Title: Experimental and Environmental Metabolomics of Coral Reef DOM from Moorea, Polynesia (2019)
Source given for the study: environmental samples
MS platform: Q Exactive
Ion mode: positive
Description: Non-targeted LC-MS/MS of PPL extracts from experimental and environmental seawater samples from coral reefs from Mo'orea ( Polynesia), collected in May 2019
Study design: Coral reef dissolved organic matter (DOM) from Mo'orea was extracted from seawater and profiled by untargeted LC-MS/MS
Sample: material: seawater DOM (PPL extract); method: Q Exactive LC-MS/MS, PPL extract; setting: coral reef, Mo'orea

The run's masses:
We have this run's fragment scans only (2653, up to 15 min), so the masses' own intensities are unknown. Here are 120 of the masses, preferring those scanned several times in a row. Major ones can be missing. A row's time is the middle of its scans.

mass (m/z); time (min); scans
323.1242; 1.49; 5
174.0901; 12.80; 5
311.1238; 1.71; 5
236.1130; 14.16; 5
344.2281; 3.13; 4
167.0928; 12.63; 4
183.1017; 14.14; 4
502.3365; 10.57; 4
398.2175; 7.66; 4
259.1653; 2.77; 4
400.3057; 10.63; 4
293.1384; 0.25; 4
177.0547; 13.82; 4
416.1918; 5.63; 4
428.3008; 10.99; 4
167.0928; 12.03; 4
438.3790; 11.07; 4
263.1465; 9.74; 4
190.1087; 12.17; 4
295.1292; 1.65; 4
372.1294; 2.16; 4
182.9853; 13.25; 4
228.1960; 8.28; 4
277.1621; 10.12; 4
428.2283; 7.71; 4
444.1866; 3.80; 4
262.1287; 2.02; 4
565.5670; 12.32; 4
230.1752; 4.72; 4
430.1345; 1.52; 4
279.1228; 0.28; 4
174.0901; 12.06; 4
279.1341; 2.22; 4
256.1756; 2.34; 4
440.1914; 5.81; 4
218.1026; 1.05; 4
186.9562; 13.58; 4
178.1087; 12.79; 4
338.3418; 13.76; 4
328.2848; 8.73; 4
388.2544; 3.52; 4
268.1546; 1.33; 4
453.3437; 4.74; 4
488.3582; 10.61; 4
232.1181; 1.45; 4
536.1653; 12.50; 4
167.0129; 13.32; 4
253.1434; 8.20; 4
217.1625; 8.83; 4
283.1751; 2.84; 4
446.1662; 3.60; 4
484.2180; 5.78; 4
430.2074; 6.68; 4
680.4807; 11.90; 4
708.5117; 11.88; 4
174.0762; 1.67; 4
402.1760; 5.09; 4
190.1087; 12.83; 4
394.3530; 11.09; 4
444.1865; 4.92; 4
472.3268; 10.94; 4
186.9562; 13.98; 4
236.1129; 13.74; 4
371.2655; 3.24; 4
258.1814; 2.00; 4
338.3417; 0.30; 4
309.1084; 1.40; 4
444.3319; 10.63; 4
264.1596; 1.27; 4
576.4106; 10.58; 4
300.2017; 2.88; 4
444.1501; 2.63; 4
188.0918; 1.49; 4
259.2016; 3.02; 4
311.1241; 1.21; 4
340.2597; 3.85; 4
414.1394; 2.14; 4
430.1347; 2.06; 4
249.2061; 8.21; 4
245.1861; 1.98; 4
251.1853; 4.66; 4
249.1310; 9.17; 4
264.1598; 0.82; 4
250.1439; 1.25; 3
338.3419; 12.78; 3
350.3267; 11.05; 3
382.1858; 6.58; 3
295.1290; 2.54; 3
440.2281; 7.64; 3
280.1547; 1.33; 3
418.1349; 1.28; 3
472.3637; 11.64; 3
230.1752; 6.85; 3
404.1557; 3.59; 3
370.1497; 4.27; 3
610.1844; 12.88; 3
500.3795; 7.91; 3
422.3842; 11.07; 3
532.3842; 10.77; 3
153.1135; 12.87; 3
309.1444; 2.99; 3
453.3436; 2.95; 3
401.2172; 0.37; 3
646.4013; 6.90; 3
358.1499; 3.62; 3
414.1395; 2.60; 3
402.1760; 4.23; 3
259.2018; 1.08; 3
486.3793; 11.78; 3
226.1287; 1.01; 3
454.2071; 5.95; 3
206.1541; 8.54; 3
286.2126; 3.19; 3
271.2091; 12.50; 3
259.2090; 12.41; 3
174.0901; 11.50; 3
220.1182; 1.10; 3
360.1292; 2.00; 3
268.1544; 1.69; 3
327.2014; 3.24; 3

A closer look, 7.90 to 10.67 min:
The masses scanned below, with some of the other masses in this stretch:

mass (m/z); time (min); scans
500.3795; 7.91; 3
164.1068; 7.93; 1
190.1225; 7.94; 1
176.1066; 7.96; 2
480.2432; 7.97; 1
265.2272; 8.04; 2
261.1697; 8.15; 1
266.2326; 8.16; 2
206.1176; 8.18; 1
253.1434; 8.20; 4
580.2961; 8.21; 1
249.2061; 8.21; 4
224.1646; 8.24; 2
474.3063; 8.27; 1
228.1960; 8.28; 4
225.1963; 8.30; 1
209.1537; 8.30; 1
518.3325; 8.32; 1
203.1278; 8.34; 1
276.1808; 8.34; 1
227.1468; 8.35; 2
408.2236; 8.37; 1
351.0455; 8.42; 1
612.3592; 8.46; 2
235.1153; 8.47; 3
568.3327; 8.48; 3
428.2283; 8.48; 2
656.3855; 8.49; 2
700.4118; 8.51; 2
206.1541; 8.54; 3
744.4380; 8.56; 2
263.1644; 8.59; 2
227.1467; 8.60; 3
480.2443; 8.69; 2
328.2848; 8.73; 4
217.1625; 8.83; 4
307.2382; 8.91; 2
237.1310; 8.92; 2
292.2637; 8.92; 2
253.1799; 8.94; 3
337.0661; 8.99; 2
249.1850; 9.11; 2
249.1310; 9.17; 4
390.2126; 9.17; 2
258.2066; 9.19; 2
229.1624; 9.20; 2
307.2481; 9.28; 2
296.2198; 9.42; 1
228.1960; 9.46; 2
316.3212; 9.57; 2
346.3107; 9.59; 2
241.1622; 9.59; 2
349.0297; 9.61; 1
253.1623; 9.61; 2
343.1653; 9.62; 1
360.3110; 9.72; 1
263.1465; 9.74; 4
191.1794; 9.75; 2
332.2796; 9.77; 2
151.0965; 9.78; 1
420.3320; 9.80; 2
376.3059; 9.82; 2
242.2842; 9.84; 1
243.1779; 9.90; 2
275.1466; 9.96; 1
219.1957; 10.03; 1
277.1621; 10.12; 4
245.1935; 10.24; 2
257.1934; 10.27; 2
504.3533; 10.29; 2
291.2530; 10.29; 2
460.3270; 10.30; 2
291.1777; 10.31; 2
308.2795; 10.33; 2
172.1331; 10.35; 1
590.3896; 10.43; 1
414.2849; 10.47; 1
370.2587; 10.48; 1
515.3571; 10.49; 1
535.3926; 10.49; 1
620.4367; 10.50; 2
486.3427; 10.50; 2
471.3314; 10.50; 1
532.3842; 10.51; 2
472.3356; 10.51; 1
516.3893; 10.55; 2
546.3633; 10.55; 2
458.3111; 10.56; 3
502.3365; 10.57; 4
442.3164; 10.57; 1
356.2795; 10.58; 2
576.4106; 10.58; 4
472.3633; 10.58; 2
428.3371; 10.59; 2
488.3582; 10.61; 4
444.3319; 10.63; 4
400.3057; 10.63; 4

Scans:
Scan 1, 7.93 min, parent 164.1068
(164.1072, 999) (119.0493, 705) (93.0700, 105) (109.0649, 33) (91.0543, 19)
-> Ion formula C10H14NO+; adduct and structure open. Likely class: Benzene and substituted derivatives.
Peak assignments:
  93.0700 = C7H9+ (C3H5NO lost)
  109.0649 = C7H9O+ (C3H5N lost)
  119.0493 = C8H7O+ (C2H7N lost)
  164.1072 = precursor

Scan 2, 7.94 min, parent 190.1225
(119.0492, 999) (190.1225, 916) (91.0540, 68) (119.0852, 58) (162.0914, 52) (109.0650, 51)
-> Ion formula C12H16NO+; adduct and structure open.
Peak assignments:
  91.0540 = C7H7+ (C5H9NO lost)
  109.0650 = C7H9O+ (C5H7N lost)
  119.0492 = C8H7O+ (C4H9N lost)
  119.0852 = C9H11+ (C3H5NO lost)
  162.0914 = C10H12NO+ (C2H4 lost)
  190.1225 = precursor

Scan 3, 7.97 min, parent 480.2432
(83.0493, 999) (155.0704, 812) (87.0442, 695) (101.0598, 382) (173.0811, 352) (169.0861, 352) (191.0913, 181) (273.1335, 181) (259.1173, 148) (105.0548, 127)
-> C21H38NO11+; most likely C21H34O11 as [M+NH4]+. No structure assigned. Likely class: Carboxylic acids and derivatives.
Peak assignments:
  83.0493 = C5H7O+
  87.0442 = C4H7O2+
  101.0598 = C5H9O2+
  105.0548 = C4H9O3+
  155.0704 = C8H11O3+
  169.0861 = C9H13O3+
  173.0811 = C8H13O4+
  191.0913 = C8H15O5+
  259.1173 = C12H19O6+
  273.1335 = C13H21O6+

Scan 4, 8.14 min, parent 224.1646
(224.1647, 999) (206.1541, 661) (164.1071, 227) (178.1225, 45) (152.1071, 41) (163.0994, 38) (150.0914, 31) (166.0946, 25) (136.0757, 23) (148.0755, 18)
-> C13H22NO2+; most likely C13H21NO2 as [M+H]+. No structure assigned.
Peak assignments:
  150.0914 = C9H12NO+ (C4H10O lost)
  152.1071 = C9H14NO+ (C4H8O lost)
  164.1071 = C10H14NO+ (C3H8O lost)
  178.1225 = C11H16NO+ (C2H6O lost)
  206.1541 = C13H20NO+ (H2O lost)
  224.1647 = precursor

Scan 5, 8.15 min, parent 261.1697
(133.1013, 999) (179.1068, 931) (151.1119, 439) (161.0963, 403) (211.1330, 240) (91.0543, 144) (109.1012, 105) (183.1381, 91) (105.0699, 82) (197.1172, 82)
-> C13H25O5+; most likely C13H24O5 as [M+H]+. No structure assigned.
Peak assignments:
  91.0543 = C7H7+
  105.0699 = C8H9+
  109.1012 = C8H13+ (C5H12O5 lost)
  133.1013 = C10H13+
  151.1119 = C10H15O+
  161.0963 = C11H13O+
  179.1068 = C11H15O2+
  183.1381 = C11H19O2+ (C2H6O3 lost)
  197.1172 = C11H17O3+
  211.1330 = C12H19O3+

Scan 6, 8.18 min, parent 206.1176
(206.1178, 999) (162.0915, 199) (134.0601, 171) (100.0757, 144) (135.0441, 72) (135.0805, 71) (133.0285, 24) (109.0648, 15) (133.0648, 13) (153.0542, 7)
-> Ion formula C12H16NO2+; adduct and structure open. Possibly formed in the source.
Peak assignments:
  100.0757 = C5H10NO+ (C7H6O lost)
  109.0648 = C7H9O+ (C5H7NO lost)
  133.0285 = C8H5O2+ (C4H11N lost)
  133.0648 = C9H9O+ (C3H7NO lost)
  134.0601 = C8H8NO+ (C4H8O lost)
  135.0441 = C8H7O2+ (C4H9N lost)
  135.0805 = C9H11O+ (C3H5NO lost)
  162.0915 = C10H12NO+ (C2H4O lost)
  206.1178 = precursor

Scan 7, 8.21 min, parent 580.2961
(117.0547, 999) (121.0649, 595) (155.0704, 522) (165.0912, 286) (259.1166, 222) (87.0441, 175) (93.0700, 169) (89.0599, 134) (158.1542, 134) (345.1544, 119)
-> Ion formula C26H46NO13+; adduct and structure open.
Peak assignments:
  87.0441 = C4H7O2+
  89.0599 = C4H9O2+
  93.0700 = C7H9+
  117.0547 = C5H9O3+
  121.0649 = C8H9O+
  155.0704 = C8H11O3+
  158.1542 = C9H20NO+
  165.0912 = C10H13O2+
  345.1544 = C16H25O8+

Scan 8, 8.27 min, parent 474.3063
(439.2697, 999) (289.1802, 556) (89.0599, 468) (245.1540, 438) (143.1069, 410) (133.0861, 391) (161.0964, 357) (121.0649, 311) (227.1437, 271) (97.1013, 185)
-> C24H44NO8+; most likely C24H40O8 as [M+NH4]+. No structure assigned.
Peak assignments:
  89.0599 = C4H9O2+
  97.1013 = C7H13+
  121.0649 = C8H9O+
  133.0861 = C6H13O3+
  143.1069 = C8H15O2+
  161.0964 = C11H13O+
  227.1437 = C16H19O+
  245.1540 = C16H21O2+
  439.2697 = C24H39O7+ (H2O + NH3 lost)

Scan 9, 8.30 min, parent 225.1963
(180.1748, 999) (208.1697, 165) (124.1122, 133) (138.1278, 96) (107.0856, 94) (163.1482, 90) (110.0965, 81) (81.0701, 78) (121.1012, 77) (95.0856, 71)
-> Ion formula C13H25N2O+; adduct and structure open.
Peak assignments:
  81.0701 = C6H9+ (C7H16N2O lost)
  95.0856 = C7H11+ (C6H14N2O lost)
  107.0856 = C8H11+ (C5H14N2O lost)
  110.0965 = C7H12N+ (C6H13NO lost)
  121.1012 = C9H13+ (C4H12N2O lost)
  124.1122 = C8H14N+ (C5H11NO lost)
  138.1278 = C9H16N+ (C4H9NO lost)
  163.1482 = C12H19+ (CH6N2O lost)
  180.1748 = C12H22N+ (CH3NO lost)
  208.1697 = C13H22NO+ (NH3 lost)

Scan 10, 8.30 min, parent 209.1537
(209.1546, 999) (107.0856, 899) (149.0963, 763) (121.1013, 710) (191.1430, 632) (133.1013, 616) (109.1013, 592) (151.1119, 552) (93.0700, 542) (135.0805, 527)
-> Ion formula C13H21O2+; adduct and structure open.
Peak assignments:
  93.0700 = C7H9+ (C6H12O2 lost)
  107.0856 = C8H11+ (C5H10O2 lost)
  109.1013 = C8H13+ (C5H8O2 lost)
  121.1013 = C9H13+ (C4H8O2 lost)
  133.1013 = C10H13+ (C3H8O2 lost)
  135.0805 = C9H11O+ (C4H10O lost)
  149.0963 = C10H13O+ (C3H8O lost)
  151.1119 = C10H15O+ (C3H6O lost)
  191.1430 = C13H19O+ (H2O lost)
  209.1546 = precursor

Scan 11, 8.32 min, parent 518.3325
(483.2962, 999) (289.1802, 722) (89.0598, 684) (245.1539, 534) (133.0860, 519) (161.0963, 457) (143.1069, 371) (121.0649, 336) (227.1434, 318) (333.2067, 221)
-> C26H48NO9+; most likely C26H44O9 as [M+NH4]+. No structure assigned. Likely class: Benzene and substituted derivatives.
Peak assignments:
  89.0598 = C4H9O2+
  121.0649 = C8H9O+
  133.0860 = C6H13O3+
  143.1069 = C8H15O2+
  161.0963 = C11H13O+
  227.1434 = C16H19O+
  245.1539 = C16H21O2+
  483.2962 = C26H43O8+ (H2O + NH3 lost)

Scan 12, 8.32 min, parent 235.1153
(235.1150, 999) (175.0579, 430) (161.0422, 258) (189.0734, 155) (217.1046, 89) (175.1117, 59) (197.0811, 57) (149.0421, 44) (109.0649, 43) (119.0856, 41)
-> Ion formula C14H19OS+; adduct and structure open.
Peak assignments:
  109.0649 = C7H9O+ (C7H10S lost)
  119.0856 = C9H11+ (C5H8OS lost)
  149.0421 = C9H9S+ (C5H10O lost)
  161.0422 = C10H9S+ (C4H10O lost)
  175.0579 = C11H11S+ (C3H8O lost)
  175.1117 = C12H15O+ (C2H4S lost)
  189.0734 = C12H13S+ (C2H6O lost)
  217.1046 = C14H17S+ (H2O lost)
  235.1150 = precursor

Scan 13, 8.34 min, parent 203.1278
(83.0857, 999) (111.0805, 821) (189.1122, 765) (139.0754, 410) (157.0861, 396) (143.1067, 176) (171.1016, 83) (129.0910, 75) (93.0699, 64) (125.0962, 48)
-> C10H19O4+; most likely C10H18O4 as [M+H]+. No structure assigned. Likely class: Fatty Acyls.
Candidates for C10H18O4 [M+H]+, with the chance of each:
  8-ethoxy-8-oxooctanoic acid, CCOC(=O)CCCCCCC(=O)O 0.18
  Dimethyl suberate, COC(=O)CCCCCCC(=O)OC 0.13
  Sebacic acid, O=C(O)CCCCCCCCC(=O)O 0.09
  COC(=O)CCCCCCCC(=O)O 0.08
  something else 0.52
Peak assignments:
  83.0857 = C6H11+ (C4H8O4 lost)
  93.0699 = C7H9+
  111.0805 = C7H11O+ (C3H8O3 lost)
  125.0962 = C8H13O+ (C2H6O3 lost)
  129.0910 = C7H13O2+ (C3H6O2 lost)
  139.0754 = C8H11O2+
  143.1067 = C8H15O2+ (C2H4O2 lost)
  157.0861 = C8H13O3+ (C2H6O lost)
  171.1016 = C9H15O3+ (CH4O lost)
  189.1122 = C9H17O4+ (CH2 lost)

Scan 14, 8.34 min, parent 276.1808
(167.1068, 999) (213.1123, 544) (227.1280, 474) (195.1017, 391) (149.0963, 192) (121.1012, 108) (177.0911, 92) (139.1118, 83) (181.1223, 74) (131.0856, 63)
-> Ion formula C13H26NO5+; adduct and structure open.
Peak assignments:
  121.1012 = C9H13+
  131.0856 = C10H11+
  139.1118 = C9H15O+ (C4H11NO4 lost)
  149.0963 = C10H13O+
  167.1068 = C10H15O2+
  177.0911 = C11H13O2+
  181.1223 = C11H17O2+
  195.1017 = C11H15O3+
  213.1123 = C11H17O4+
  227.1280 = C12H19O4+

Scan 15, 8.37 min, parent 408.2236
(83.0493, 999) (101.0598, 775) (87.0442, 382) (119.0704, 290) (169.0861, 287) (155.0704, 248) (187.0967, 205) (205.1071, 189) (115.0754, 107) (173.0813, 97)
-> C18H34NO9+; most likely C18H30O9 as [M+NH4]+. No structure assigned. Likely class: Carboxylic acids and derivatives.
Peak assignments:
  83.0493 = C5H7O+
  87.0442 = C4H7O2+
  101.0598 = C5H9O2+
  115.0754 = C6H11O2+
  119.0704 = C5H11O3+
  155.0704 = C8H11O3+
  169.0861 = C9H13O3+
  173.0813 = C8H13O4+
  187.0967 = C9H15O4+
  205.1071 = C9H17O5+

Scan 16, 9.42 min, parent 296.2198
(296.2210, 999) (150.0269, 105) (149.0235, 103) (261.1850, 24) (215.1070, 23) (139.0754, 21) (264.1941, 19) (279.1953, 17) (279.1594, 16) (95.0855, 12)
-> Neutral losses: CH4O to 264.1941. Low-mass fragments fit 95.0855 C7H11+.

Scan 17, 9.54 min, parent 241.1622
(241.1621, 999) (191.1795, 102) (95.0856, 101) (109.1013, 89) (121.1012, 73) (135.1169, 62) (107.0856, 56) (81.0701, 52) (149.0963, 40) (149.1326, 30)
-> C14H25OS+; most likely C14H24OS as [M+H]+. No structure assigned.
Peak assignments:
  81.0701 = C6H9+ (C8H16OS lost)
  95.0856 = C7H11+ (C7H14OS lost)
  107.0856 = C8H11+ (C6H14OS lost)
  109.1013 = C8H13+ (C6H12OS lost)
  121.1012 = C9H13+ (C5H12OS lost)
  135.1169 = C10H15+ (C4H10OS lost)
  149.0963 = C10H13O+
  149.1326 = C11H17+ (C3H8OS lost)
  191.1795 = C14H23+ (H2OS lost)
  241.1621 = precursor

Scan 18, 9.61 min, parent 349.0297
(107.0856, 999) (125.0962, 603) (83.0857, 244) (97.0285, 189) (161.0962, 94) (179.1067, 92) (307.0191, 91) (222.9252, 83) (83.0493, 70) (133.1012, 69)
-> Low-mass fragments fit 133.1012 C10H13+, 125.0962 C8H13O+, 107.0856 C8H11+, 97.0285 C5H5O2+, 83.0857 C6H11+, 83.0493 C5H7O+. Candidate ion formulas, none certain: C14H14BrN4O2+, score 0.35.

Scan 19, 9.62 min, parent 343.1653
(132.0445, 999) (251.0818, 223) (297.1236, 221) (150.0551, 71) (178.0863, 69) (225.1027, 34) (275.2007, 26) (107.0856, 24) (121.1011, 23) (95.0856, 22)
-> Tentatively CCOC(=O)Nc1ccccc1Cc1ccccc1NC(=O)OCC or a related isomer (C19H22N2O4, [M+H]+). Likely class: Benzene and substituted derivatives.
Candidates for C19H22N2O4 [M+H]+, with the chance of each:
  CCOC(=O)Nc1ccccc1Cc1ccccc1NC(=O)OCC 0.32
  CCOC(=O)Nc1ccc(Cc2ccc(NC(=O)OCC)cc2)cc1 0.26
  CCOC(=O)Nc1ccc(Cc2ccccc2NC(=O)OCC)cc1 0.06
  something else 0.36
Peak assignments:
  132.0445 = C8H6NO+
  150.0551 = C8H8NO2+ (C11H15NO2 lost)
  178.0863 = C10H12NO2+ (C9H11NO2 lost)
  297.1236 = C17H17N2O3+ (C2H6O lost)

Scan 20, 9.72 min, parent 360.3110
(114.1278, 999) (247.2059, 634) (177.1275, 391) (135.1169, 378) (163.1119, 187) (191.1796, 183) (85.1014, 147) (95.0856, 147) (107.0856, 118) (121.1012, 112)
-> Ion formula probably C20H42NO4+. This scan alone may not settle the call.
Peak assignments:
  85.1014 = C6H13+
  95.0856 = C7H11+
  107.0856 = C8H11+
  121.1012 = C9H13+
  135.1169 = C10H15+
  163.1119 = C11H15O+
  177.1275 = C12H17O+
  191.1796 = C14H23+
  247.2059 = C17H27O+

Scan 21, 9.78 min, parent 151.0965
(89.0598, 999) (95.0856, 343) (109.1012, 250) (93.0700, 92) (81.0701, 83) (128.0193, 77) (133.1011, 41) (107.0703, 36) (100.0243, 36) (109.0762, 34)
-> Tentatively Triethylene glycol, OCCOCCOCCO or a related isomer (C6H14O4, [M+H]+). Likely class: Organooxygen compounds.
Candidates for C6H14O4 [M+H]+, with the chance of each:
  Triethylene glycol, OCCOCCOCCO 0.45
  something else 0.55
Peak assignments:
  89.0598 = C4H9O2+ (C2H6O2 lost)

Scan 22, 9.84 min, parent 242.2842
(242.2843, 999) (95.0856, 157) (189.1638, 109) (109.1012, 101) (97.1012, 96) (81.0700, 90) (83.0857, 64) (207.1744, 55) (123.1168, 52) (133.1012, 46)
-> Ion formula probably C16H36N+.

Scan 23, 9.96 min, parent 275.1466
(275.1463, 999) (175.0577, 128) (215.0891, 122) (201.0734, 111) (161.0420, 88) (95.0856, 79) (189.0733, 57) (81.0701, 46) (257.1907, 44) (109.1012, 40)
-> Ion formula probably C17H23OS+.
Peak assignments:
  81.0701 = C6H9+ (C11H14OS lost)
  95.0856 = C7H11+ (C10H12OS lost)
  109.1012 = C8H13+ (C9H10OS lost)
  161.0420 = C10H9S+ (C7H14O lost)
  175.0577 = C11H11S+ (C6H12O lost)
  189.0733 = C12H13S+ (C5H10O lost)
  201.0734 = C13H13S+ (C4H10O lost)
  215.0891 = C14H15S+ (C3H8O lost)
  275.1463 = precursor

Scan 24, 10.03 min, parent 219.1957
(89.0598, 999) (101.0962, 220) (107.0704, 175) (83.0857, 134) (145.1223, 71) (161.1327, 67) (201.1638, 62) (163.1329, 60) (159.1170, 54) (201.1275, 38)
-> Tentatively 1-[2-(2-butoxyethoxy)ethoxy]butane, CCCCOCCOCCOCCCC or a related isomer (C12H26O3, [M+H]+). Likely class: Organooxygen compounds.
Peak assignments:
  83.0857 = C6H11+
  101.0962 = C6H13O+ (C6H14O2 lost)
  107.0704 = C4H11O3+ (C8H16 lost)
  145.1223 = C8H17O2+ (C4H10O lost)
  163.1329 = C8H19O3+ (C4H8 lost)

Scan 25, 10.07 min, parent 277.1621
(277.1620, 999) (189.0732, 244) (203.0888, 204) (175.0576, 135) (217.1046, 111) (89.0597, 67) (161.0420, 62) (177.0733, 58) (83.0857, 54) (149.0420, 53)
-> Ion formula probably C17H25OS+. This scan alone may not settle the call.
Peak assignments:
  83.0857 = C6H11+ (C11H14OS lost)
  149.0420 = C9H9S+ (C8H16O lost)
  161.0420 = C10H9S+ (C7H16O lost)
  175.0576 = C11H11S+ (C6H14O lost)
  177.0733 = C11H13S+ (C6H12O lost)
  189.0732 = C12H13S+ (C5H12O lost)
  203.0888 = C13H15S+ (C4H10O lost)
  217.1046 = C14H17S+ (C3H8O lost)
  277.1620 = precursor

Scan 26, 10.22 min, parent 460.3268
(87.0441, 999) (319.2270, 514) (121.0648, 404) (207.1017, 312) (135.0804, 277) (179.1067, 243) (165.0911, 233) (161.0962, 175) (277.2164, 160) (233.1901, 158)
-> C24H46NO7+; most likely C24H42O7 as [M+NH4]+. No structure assigned.
Peak assignments:
  87.0441 = C4H7O2+
  121.0648 = C8H9O+
  135.0804 = C9H11O+
  161.0962 = C11H13O+
  165.0911 = C10H13O2+
  179.1067 = C11H15O2+
  207.1017 = C12H15O3+
  233.1901 = C16H25O+

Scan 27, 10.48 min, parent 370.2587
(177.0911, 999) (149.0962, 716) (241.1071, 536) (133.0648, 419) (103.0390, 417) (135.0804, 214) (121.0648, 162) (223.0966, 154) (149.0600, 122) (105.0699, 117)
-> C20H36NO5+; most likely C20H32O5 as [M+NH4]+. No structure assigned.
Candidates for C20H32O5 [M+NH4]+, with the chance of each:
  CC(C)(C)CC(C)(C)c1ccc(OCCOCCOCC(=O)O)cc1 (in silico) 0.13
  CCCCCC(C)(C)c1ccc(OCCOCCOCC(=O)O)cc1 0.10
  2-[2-[2-(4-octylphenoxy)ethoxy]ethoxy]acetic acid, CCCCCCCCc1ccc(OCCOCCOCC(=O)O)cc1 0.03
  something else 0.74
Peak assignments:
  103.0390 = C4H7O3+
  105.0699 = C8H9+
  121.0648 = C8H9O+
  133.0648 = C9H9O+
  135.0804 = C9H11O+
  149.0600 = C9H9O2+
  149.0962 = C10H13O+
  177.0911 = C11H13O2+
  241.1071 = C12H17O5+ (C8H19N lost)

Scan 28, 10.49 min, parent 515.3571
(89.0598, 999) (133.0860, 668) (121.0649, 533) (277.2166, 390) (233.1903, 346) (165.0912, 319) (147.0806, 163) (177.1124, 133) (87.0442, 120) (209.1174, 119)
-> Likely CC(C)(C)CC(C)(C)c1ccc(OCCOCCOCCOCCOCCOCCOCCO)cc1 (C28H50O8, [M+H]+). Likely class: Benzene and substituted derivatives.
Candidates for C28H50O8 [M+H]+, with the chance of each:
  CC(C)(C)CC(C)(C)c1ccc(OCCOCCOCCOCCOCCOCCOCCO)cc1 0.70
  something else 0.30
Peak assignments:
  87.0442 = C4H7O2+
  121.0649 = C8H9O+
  147.0806 = C10H11O+
  165.0912 = C10H13O2+
  209.1174 = C12H17O3+
  233.1903 = C16H25O+
  277.2166 = C18H29O2+

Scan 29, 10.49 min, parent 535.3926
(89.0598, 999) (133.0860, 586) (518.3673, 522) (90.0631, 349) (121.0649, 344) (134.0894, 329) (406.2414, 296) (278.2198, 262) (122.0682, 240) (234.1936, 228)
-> Neutral losses: NH3 to 518.3673. Low-mass fragments fit 133.0860 C6H13O3+, 121.0649 C8H9O+, 89.0598 C4H9O2+. Commonly read as 133.0860 (polyethylene glycol unit), 89.0598 (polyethylene glycol unit), though other structures fit.

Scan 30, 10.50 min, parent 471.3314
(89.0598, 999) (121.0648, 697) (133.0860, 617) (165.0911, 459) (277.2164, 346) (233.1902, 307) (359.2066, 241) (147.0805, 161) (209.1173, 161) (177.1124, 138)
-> Tentatively CC(C)(C)CC(C)(C)c1ccc(OCCOCCOCCOCCOCCOCCO)cc1 (C26H46O7, [M+H]+). Likely class: Benzene and substituted derivatives.
Candidates for C26H46O7 [M+H]+, with the chance of each:
  CC(C)(C)CC(C)(C)c1ccc(OCCOCCOCCOCCOCCOCCO)cc1 0.64
  something else 0.36
Peak assignments:
  121.0648 = C8H9O+
  147.0805 = C10H11O+
  165.0911 = C10H13O2+
  209.1173 = C12H17O3+
  233.1902 = C16H25O+
  277.2164 = C18H29O2+ (C8H18O5 lost)
  359.2066 = C18H31O7+ (C8H16 lost)

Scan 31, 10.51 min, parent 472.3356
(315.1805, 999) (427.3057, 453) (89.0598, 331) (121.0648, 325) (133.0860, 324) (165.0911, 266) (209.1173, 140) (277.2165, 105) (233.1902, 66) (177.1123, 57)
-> Low-mass fragments fit 133.0860 C6H13O3+, 121.0648 C8H9O+, 89.0598 C4H9O2+. Commonly read as 133.0860 (polyethylene glycol unit), 89.0598 (polyethylene glycol unit), though other structures fit.

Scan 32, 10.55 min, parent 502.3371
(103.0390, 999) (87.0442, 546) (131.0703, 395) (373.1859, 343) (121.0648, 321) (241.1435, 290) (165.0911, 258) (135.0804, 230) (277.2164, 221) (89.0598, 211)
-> Tentatively CC(C)(C)CC(C)(C)c1ccc(OCCOCCOCCOCCOCCOCC(=O)O)cc1 (C26H44O8, [M+NH4]+).
Candidates for C26H44O8 [M+NH4]+, with the chance of each:
  CC(C)(C)CC(C)(C)c1ccc(OCCOCCOCCOCCOCCOCC(=O)O)cc1 0.59
  CCCCCCCCc1ccc(OCCOCCOCCOCCOCCOCC(=O)O)cc1 0.12
  CCCCCC(C)(C)c1ccc(OCCOCCOCCOCCOCCOCC(=O)O)cc1 0.03
  something else 0.26
Peak assignments:
  87.0442 = C4H7O2+
  89.0598 = C4H9O2+
  103.0390 = C4H7O3+
  121.0648 = C8H9O+
  131.0703 = C6H11O3+
  135.0804 = C9H11O+
  165.0911 = C10H13O2+
  241.1435 = C13H21O4+
  277.2164 = C18H29O2+
  373.1859 = C18H29O8+ (C8H19N lost)

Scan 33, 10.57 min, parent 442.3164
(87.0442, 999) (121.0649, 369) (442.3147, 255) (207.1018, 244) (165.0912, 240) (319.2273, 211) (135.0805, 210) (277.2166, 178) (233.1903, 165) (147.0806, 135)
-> C24H44NO6+; most likely C24H40O6 as [M+NH4]+. No structure assigned.
Peak assignments:
  87.0442 = C4H7O2+
  121.0649 = C8H9O+
  135.0805 = C9H11O+
  147.0806 = C10H11O+
  165.0912 = C10H13O2+
  207.1018 = C12H15O3+
  233.1903 = C16H25O+
  277.2166 = C18H29O2+ (C6H15NO4 lost)
  442.3147 = precursor

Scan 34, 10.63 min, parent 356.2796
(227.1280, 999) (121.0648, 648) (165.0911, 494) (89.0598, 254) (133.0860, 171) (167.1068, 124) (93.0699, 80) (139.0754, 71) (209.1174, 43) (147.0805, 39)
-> Ion formula C20H38NO4+; adduct and structure open. Likely class: Benzene and substituted derivatives.
Peak assignments:
  93.0699 = C7H9+
  121.0648 = C8H9O+
  139.0754 = C8H11O2+
  165.0911 = C10H13O2+
  167.1068 = C10H15O2+ (C10H23NO2 lost)
  227.1280 = C12H19O4+ (C8H19N lost)

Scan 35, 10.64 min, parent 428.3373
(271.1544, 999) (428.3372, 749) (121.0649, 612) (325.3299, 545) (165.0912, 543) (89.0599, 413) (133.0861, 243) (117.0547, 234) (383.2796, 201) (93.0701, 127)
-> C24H46NO5+; most likely C24H42O5 as [M+NH4]+. No structure assigned.
Peak assignments:
  93.0701 = C7H9+
  117.0547 = C5H9O3+
  121.0649 = C8H9O+
  165.0912 = C10H13O2+
  271.1544 = C14H23O5+ (C10H23N lost)
  383.2796 = C22H39O5+ (C2H7N lost)
  428.3372 = precursor

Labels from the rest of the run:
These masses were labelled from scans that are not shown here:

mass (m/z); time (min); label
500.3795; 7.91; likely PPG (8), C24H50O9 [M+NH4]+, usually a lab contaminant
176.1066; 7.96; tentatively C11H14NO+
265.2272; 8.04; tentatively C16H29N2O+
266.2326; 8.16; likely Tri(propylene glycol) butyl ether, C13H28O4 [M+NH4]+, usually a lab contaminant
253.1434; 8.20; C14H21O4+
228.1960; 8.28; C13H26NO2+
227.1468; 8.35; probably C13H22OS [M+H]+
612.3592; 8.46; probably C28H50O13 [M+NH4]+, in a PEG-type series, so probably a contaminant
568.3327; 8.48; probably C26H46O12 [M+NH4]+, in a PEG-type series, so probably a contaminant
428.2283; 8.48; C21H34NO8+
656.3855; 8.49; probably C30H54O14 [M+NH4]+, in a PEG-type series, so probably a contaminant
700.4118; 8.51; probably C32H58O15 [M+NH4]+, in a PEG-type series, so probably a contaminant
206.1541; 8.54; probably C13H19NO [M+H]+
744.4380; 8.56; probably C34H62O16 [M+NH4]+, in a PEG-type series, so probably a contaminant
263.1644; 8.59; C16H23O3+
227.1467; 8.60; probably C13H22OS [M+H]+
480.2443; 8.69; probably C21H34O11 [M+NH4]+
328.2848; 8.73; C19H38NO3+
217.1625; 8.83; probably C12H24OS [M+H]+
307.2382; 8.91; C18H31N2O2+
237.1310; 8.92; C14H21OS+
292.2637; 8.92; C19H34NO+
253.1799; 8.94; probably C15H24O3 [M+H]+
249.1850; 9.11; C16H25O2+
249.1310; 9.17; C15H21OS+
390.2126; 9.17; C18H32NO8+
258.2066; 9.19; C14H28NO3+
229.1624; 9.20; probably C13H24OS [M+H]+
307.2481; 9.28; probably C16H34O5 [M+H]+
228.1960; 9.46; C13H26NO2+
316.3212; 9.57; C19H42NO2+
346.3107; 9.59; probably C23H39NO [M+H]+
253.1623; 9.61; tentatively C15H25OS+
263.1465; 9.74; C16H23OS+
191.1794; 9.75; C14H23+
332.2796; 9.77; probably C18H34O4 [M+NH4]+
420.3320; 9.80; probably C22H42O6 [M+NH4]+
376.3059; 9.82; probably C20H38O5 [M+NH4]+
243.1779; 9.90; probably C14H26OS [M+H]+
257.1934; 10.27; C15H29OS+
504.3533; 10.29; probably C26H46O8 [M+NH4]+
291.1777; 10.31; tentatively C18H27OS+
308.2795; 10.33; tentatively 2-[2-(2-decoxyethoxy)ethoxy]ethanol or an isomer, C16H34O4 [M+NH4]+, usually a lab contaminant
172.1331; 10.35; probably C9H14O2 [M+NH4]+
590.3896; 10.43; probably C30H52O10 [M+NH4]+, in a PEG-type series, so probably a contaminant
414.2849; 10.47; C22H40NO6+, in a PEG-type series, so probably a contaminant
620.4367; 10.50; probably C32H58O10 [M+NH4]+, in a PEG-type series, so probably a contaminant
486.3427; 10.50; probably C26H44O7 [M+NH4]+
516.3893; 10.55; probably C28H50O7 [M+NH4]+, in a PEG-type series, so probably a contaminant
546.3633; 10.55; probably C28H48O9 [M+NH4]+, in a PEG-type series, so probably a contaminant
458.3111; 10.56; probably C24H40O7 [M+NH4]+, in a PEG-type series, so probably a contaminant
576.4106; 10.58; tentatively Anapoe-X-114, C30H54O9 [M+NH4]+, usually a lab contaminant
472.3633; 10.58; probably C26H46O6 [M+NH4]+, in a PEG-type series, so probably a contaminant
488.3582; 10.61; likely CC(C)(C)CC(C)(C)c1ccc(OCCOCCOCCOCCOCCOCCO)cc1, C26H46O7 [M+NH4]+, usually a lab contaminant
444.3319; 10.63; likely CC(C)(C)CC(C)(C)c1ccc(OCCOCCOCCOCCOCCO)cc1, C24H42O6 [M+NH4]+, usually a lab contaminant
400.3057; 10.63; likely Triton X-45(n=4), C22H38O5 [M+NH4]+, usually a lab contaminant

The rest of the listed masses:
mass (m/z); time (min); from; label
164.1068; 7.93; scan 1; C10H14NO+
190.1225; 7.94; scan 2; C12H16NO+
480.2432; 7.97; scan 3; probably C21H34O11 [M+NH4]+
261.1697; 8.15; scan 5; probably C13H24O5 [M+H]+
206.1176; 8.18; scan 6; C12H16NO2+
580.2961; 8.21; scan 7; C26H46NO13+
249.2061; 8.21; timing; probably [M+H]+ of the molecule that gives 266.2326 (likely Tri(propylene glycol) butyl ether), usually a lab contaminant
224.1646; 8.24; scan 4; probably C13H21NO2 [M+H]+
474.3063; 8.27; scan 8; probably C24H40O8 [M+NH4]+
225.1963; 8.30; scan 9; C13H25N2O+
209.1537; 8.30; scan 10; C13H21O2+
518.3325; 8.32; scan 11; probably C26H44O9 [M+NH4]+
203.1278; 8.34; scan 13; probably C10H18O4 [M+H]+
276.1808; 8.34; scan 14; C13H26NO5+
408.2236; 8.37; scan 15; probably C18H30O9 [M+NH4]+
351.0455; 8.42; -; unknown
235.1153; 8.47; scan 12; C14H19OS+
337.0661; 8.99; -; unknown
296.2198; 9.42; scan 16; unknown
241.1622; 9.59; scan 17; probably C14H24OS [M+H]+
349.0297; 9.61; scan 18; unknown
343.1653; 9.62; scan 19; tentatively CCOC(=O)Nc1ccccc1Cc1ccccc1NC(=O)OCC or an isomer, C19H22N2O4 [M+H]+, usually a lab contaminant
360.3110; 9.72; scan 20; tentatively C20H42NO4+
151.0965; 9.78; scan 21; tentatively Triethylene glycol or an isomer, C6H14O4 [M+H]+, usually a lab contaminant
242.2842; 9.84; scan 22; tentatively C16H36N+
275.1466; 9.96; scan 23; tentatively C17H23OS+
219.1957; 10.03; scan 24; tentatively 1-[2-(2-butoxyethoxy)ethoxy]butane or an isomer, C12H26O3 [M+H]+, usually a lab contaminant
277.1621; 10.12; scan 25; tentatively C17H25OS+
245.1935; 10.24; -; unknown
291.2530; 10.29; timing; probably [M+H]+ of the molecule that gives 308.2795 (tentatively 2-[2-(2-decoxyethoxy)ethoxy]ethanol or an isomer), usually a lab contaminant
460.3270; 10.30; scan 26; probably C24H42O7 [M+NH4]+
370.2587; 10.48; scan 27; probably C20H32O5 [M+NH4]+, in a PEG-type series, so probably a contaminant
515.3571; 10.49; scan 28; likely CC(C)(C)CC(C)(C)c1ccc(OCCOCCOCCOCCOCCOCCOCCO)cc1, C28H50O8 [M+H]+, usually a lab contaminant
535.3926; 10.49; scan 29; unknown
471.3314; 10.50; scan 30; tentatively CC(C)(C)CC(C)(C)c1ccc(OCCOCCOCCOCCOCCOCCO)cc1, C26H46O7 [M+H]+, usually a lab contaminant
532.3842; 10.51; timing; probably [M+NH4]+ of the molecule that gives 515.3571 (C28H50O8), usually a lab contaminant
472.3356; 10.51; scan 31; unknown
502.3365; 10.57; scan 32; tentatively CC(C)(C)CC(C)(C)c1ccc(OCCOCCOCCOCCOCCOCC(=O)O)cc1, C26H44O8 [M+NH4]+, usually a lab contaminant
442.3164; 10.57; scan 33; probably C24H40O6 [M+NH4]+
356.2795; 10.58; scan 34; C20H38NO4+, in a PEG-type series, so probably a contaminant
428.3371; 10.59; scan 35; probably C24H42O5 [M+NH4]+, in a PEG-type series, so probably a contaminant

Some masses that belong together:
- At 8.16 min, 2 masses probably come from one molecule, likely Tri(propylene glycol) butyl ether (C13H28O4), usually a lab contaminant: 266.2326 [M+NH4]+ and 249.2061 [M+H]+.
- At 10.33 min, 2 masses probably come from one molecule, tentatively 2-[2-(2-decoxyethoxy)ethoxy]ethanol or an isomer (C16H34O4), usually a lab contaminant: 308.2795 [M+NH4]+ and 291.2530 [M+H]+.
- At 10.49 min, 2 masses probably come from one molecule, likely CC(C)(C)CC(C)(C)c1ccc(OCCOCCOCCOCCOCCOCCOCCO)cc1 (C28H50O8), usually a lab contaminant: 515.3571 [M+H]+ and 532.3842 [M+NH4]+.